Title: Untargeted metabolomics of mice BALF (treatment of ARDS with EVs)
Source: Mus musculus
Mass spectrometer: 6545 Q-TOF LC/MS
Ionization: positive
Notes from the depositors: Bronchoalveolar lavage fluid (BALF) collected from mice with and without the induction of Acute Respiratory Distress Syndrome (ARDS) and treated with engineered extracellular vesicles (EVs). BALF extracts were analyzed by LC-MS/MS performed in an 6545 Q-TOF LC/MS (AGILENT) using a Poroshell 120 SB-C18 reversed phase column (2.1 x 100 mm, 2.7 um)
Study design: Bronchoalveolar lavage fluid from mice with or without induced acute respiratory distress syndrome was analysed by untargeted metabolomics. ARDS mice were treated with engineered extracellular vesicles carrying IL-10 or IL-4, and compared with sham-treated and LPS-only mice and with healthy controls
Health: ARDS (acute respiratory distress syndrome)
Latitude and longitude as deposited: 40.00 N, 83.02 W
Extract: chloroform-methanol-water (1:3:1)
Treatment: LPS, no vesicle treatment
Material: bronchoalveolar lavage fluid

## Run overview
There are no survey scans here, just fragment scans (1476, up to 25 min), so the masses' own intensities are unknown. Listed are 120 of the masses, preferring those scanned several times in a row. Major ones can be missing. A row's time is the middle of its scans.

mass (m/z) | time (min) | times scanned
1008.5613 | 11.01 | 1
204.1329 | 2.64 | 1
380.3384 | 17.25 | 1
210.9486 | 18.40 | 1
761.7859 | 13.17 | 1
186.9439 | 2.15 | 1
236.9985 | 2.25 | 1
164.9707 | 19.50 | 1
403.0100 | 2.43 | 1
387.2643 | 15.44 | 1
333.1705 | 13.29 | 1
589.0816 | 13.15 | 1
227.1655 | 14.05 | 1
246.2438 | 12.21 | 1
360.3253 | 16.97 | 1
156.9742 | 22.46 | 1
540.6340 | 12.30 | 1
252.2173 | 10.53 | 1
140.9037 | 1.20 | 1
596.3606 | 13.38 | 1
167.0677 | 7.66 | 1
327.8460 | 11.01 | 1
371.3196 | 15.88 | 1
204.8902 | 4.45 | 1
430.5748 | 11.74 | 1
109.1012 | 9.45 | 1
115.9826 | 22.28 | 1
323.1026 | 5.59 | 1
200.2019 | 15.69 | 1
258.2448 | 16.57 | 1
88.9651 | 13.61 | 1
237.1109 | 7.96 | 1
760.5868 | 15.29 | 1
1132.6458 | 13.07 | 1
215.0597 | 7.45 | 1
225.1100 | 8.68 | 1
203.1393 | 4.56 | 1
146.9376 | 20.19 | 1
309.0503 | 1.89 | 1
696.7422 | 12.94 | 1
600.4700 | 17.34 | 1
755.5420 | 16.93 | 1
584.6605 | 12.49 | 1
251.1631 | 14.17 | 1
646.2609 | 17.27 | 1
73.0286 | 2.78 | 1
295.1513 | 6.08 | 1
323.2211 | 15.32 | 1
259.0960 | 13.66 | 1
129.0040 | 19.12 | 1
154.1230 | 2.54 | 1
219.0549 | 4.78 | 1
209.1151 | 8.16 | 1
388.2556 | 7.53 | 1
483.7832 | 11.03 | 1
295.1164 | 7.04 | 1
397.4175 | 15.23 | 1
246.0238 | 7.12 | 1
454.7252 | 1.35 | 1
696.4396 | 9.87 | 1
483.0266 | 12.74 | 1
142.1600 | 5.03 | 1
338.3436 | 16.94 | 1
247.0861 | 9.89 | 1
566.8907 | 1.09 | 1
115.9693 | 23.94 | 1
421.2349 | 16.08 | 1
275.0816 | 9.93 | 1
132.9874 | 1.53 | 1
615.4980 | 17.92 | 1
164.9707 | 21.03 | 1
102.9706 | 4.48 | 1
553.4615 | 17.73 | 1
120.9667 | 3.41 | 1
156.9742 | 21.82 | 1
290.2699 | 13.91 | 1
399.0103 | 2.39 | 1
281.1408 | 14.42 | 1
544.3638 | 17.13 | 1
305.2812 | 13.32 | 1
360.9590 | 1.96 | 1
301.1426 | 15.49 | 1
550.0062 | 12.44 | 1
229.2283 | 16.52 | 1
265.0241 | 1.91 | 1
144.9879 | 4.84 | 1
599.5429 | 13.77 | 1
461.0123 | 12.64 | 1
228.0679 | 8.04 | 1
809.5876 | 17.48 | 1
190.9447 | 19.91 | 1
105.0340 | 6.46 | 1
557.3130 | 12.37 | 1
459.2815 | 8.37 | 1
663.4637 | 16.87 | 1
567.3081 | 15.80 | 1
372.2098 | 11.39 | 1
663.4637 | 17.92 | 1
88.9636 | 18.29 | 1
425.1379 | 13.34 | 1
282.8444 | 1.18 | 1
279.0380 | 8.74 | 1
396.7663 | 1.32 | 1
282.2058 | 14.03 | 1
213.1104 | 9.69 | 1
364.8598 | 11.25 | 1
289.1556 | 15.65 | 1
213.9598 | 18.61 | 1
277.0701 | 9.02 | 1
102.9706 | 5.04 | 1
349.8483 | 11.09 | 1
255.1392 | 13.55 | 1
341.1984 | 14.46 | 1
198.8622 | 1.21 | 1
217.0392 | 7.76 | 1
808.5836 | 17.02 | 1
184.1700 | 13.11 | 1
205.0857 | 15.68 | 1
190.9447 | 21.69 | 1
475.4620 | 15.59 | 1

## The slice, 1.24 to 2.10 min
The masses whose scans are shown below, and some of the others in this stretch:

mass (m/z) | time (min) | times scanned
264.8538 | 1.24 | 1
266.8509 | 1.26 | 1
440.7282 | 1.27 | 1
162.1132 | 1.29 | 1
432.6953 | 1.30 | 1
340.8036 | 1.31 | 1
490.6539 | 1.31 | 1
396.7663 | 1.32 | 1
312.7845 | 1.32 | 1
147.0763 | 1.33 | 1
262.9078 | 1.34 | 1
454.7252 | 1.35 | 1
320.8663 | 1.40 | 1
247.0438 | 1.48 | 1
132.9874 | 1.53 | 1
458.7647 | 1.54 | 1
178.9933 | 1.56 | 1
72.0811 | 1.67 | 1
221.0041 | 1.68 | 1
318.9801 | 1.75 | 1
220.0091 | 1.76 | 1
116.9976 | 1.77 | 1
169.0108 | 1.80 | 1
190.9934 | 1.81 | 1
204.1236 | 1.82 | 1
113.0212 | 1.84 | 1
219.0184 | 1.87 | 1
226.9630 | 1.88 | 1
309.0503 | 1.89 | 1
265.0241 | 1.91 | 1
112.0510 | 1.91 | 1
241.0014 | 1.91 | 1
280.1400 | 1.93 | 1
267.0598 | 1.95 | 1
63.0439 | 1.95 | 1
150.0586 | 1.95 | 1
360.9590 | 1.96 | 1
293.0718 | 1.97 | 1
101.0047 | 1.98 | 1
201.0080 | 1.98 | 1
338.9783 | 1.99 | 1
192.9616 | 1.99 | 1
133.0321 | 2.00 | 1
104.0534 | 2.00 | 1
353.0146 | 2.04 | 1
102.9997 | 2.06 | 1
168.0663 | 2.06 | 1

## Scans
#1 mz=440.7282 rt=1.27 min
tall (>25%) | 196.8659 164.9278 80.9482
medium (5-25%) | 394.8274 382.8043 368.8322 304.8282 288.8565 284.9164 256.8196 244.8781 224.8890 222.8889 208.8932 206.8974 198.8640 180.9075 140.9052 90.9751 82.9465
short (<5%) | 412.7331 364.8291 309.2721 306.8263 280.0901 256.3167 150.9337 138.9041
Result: Reads as inorganic or metal-containing ion.

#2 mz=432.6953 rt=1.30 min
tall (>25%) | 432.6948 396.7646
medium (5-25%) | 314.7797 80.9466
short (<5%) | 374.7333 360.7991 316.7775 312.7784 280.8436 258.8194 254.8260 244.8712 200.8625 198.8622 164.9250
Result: Reads as inorganic or metal-containing ion.

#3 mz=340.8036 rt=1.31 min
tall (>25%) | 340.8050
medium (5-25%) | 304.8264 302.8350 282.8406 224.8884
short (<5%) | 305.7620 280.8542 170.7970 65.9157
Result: Reads as inorganic or metal-containing ion.

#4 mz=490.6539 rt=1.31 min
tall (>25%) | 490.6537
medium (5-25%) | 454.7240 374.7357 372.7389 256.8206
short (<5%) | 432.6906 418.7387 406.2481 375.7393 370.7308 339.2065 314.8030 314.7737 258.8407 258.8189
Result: Reads as inorganic or metal-containing ion.

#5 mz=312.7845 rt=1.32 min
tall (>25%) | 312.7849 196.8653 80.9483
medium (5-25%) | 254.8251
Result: Reads as salt cluster ion (Cl5Na6+).

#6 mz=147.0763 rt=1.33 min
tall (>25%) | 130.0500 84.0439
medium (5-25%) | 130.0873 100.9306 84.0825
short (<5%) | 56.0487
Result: Likely Glutamine, NC(=O)CCC(N)C(=O)O (C5H10N2O3, [M+H]+). Likely class: Carboxylic acids and derivatives.
Structure candidates for C5H10N2O3 [M+H]+, most likely first:
- Glutamine, NC(=O)CCC(N)C(=O)O 0.87
- not listed 0.13
Fragment ions:
- 84.0439 C4H6NO+
- 130.0500 C5H8NO3+

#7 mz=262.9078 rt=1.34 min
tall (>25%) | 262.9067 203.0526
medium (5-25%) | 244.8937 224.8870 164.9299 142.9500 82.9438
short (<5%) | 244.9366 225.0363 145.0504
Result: Reads as inorganic or metal-containing ion.

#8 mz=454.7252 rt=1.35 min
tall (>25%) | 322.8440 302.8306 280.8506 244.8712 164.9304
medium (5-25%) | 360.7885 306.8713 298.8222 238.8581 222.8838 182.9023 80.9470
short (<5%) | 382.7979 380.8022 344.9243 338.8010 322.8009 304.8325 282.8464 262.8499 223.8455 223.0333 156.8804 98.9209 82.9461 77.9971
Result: Reads as inorganic or metal-containing ion.

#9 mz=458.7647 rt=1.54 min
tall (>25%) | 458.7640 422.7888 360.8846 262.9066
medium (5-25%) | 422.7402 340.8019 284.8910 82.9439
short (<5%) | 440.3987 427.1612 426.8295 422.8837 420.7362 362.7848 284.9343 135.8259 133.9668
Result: Neutral losses: HCl to 422.7888, 2 H2O to 422.7402. No formula scored well. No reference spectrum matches.

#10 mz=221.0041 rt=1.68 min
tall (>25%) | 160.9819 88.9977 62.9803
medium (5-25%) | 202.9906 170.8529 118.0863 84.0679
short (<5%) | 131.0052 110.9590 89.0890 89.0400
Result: Neutral losses: C2H4O2 to 160.9819. Tentative formulas, best first: C5H5N2O8+ 0.63. Top candidate: [M+H]+ of C5H4N2O8. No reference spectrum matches.

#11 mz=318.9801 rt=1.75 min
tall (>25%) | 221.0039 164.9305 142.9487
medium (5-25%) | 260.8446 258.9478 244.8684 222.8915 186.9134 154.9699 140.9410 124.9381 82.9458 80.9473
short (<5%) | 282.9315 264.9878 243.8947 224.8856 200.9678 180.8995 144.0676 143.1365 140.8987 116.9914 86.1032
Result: Reads as inorganic or metal-containing ion.

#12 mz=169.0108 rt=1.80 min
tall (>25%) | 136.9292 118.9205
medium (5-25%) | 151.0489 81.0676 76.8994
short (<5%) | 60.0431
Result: Reads as inorganic or metal-containing ion.

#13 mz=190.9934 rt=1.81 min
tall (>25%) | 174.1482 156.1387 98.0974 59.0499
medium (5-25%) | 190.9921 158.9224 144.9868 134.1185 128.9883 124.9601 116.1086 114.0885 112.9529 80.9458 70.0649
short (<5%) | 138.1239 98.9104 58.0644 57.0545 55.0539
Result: No formula scored well. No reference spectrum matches.

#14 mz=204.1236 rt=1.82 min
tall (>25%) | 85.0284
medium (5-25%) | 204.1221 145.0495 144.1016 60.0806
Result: Ion formula C9H18NO4+; adduct and structure open. Likely class: Carboxylic acids and derivatives.
Fragment ions:
- 60.0806 C3H10N+
- 85.0284 C4H5O2+
- 144.1016 C7H14NO2+
- 145.0495 C6H9O4+
- 204.1221 C9H18NO4+ (precursor)

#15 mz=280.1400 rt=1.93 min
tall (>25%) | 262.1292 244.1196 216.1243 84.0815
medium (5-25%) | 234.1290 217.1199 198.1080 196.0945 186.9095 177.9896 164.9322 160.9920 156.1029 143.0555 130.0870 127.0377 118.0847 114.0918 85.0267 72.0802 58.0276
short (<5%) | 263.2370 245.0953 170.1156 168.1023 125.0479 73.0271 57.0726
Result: Ion C11H22NO7+, likely [M+H]+ of C11H21NO7; structure open. Likely class: Carboxylic acids and derivatives.
Structure candidates for C11H21NO7 [M+H]+, most likely first:
- N-(1-Deoxy-1-fructosyl)valine, CC(C)C(NCC1(O)OC(CO)C(O)C1O)C(=O)O 0.15
- CC(C)C(NCC(=O)C(O)C(O)C(O)CO)C(=O)O 0.08
- N-(1-deoxy-fructopyranos-1-yl)-valine betaine, CC(C)C(NCC1(O)OCC(O)C(O)C1O)C(=O)O 0.07
- not listed 0.70
Fragment ions:
- 58.0276 C2H4NO+
- 72.0802 C4H10N+
- 84.0815 C5H10N+
- 114.0918 C6H12NO+
- 130.0870 C6H12NO2+
- 156.1029 C8H14NO2+
- 216.1243 C10H18NO4+
- 244.1196 C11H18NO5+
- 262.1292 C11H20NO6+

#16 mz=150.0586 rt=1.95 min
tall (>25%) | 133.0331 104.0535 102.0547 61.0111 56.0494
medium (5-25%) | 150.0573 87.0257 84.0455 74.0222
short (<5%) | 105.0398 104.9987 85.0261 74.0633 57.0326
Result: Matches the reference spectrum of Methionine. Formula C5H11NO2S, ion [M+H]+, structure CSCCC(N)C(=O)O. Belongs to Organic acids and derivatives > Carboxylic acids and derivatives.
Fragment ions:
- 56.0494 C3H6N+
- 57.0326 C3H5O+
- 61.0111 C2H5S+
- 84.0455 C4H6NO+
- 87.0257 C4H7S+
- 102.0547 C4H8NO2+
- 104.0535 C4H10NS+
- 133.0331 C5H9O2S+
- 150.0573 C5H12NO2S+ (precursor)

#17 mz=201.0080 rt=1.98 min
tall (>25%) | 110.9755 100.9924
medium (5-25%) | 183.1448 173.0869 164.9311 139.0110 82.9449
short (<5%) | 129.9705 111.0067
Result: Reads as inorganic or metal-containing ion.

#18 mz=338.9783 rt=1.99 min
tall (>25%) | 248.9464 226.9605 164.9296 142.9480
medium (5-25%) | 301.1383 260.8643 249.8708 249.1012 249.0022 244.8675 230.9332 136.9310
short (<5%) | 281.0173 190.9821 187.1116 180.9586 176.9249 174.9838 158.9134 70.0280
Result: Reads as inorganic or metal-containing ion.

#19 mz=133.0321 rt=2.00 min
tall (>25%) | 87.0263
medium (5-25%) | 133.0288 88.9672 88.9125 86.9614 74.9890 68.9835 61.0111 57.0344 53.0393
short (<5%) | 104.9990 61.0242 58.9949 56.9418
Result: Elutes with scan 16, and the two masses fit one molecule, C5H11NO2S, as [M+H]+ there and [M+H-NH3]+ here. So this ion is probably C5H9O2S+.
Structure candidates for C5H8O2S [M+H]+, most likely first:
- 3-methylsulfanyloxolan-2-one, CSC1CCOC1=O 0.42
- not listed 0.58
Fragment ions:
- 53.0393 C4H5+
- 57.0344 C3H5O+
- 61.0111 C2H5S+
- 74.9890 C2H3OS+
- 87.0263 C4H7S+

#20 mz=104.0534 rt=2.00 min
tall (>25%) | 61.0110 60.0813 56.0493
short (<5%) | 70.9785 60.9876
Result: Ion formula C4H10NS+; adduct and structure open. Possibly formed in the source.
Fragment ions:
- 56.0493 C3H6N+
- 60.0813 C3H10N+
- 61.0110 C2H5S+

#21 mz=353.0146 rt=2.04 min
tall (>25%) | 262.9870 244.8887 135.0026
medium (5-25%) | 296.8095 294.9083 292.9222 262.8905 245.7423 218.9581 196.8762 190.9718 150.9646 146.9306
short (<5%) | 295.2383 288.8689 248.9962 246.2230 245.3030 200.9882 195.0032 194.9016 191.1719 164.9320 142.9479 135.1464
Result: Reads as inorganic or metal-containing ion.

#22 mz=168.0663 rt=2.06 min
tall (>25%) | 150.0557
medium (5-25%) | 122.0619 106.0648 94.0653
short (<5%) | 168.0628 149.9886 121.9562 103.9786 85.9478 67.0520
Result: Ion C8H10NO3+, likely [M+H]+ of C8H9NO3; structure open. Likely class: Pyridines and derivatives.
Structure candidates for C8H9NO3 [M+H]+, most likely first:
- Pyridoxal, Cc1ncc(CO)c(C=O)c1O 0.15
- not listed 0.85
Fragment ions:
- 94.0653 C6H8N+
- 106.0648 C7H8N+
- 150.0557 C8H8NO2+

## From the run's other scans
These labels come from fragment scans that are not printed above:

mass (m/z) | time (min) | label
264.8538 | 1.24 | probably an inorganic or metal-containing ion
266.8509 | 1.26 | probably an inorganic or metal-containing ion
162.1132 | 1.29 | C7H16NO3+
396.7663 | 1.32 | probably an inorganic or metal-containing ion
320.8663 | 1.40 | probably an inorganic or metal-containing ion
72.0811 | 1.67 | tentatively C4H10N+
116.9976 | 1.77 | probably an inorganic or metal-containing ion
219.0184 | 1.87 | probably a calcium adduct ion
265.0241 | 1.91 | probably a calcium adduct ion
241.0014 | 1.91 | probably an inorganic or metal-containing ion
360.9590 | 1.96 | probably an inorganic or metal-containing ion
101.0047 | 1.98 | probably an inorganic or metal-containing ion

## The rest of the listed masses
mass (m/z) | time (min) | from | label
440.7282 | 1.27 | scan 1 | probably an inorganic or metal-containing ion
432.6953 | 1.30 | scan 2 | probably an inorganic or metal-containing ion
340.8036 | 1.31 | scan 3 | probably an inorganic or metal-containing ion
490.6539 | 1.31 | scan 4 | probably an inorganic or metal-containing ion
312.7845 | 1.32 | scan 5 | probably a salt cluster ion
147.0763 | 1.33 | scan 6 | likely Glutamine, C5H10N2O3 [M+H]+
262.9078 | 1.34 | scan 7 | probably an inorganic or metal-containing ion
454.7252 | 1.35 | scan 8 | probably an inorganic or metal-containing ion
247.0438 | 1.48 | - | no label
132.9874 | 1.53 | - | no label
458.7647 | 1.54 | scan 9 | no label
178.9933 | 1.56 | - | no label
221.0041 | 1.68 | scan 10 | no label
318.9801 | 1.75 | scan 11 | probably an inorganic or metal-containing ion
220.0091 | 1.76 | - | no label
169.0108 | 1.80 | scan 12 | probably an inorganic or metal-containing ion
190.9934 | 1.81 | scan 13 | no label
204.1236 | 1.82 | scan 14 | C9H18NO4+
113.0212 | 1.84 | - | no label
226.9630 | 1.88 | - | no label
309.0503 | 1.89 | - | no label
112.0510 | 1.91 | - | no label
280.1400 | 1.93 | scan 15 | probably C11H21NO7 [M+H]+
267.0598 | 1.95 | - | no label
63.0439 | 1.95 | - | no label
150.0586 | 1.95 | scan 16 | putatively Methionine, C5H11NO2S [M+H]+
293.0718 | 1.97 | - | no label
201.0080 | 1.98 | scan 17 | probably an inorganic or metal-containing ion
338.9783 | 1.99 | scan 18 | probably an inorganic or metal-containing ion
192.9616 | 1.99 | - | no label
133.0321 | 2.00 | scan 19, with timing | probably [M+H-NH3]+ of the molecule that gives 150.0586 (putatively Methionine)
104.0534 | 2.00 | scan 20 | C4H10NS+
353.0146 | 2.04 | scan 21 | probably an inorganic or metal-containing ion
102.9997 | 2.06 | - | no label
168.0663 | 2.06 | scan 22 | probably C8H9NO3 [M+H]+

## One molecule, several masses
- At 1.95 min, 2 masses probably come from one molecule, putatively Methionine (C5H11NO2S): 150.0586 [M+H]+ and 133.0321 [M+H-NH3]+.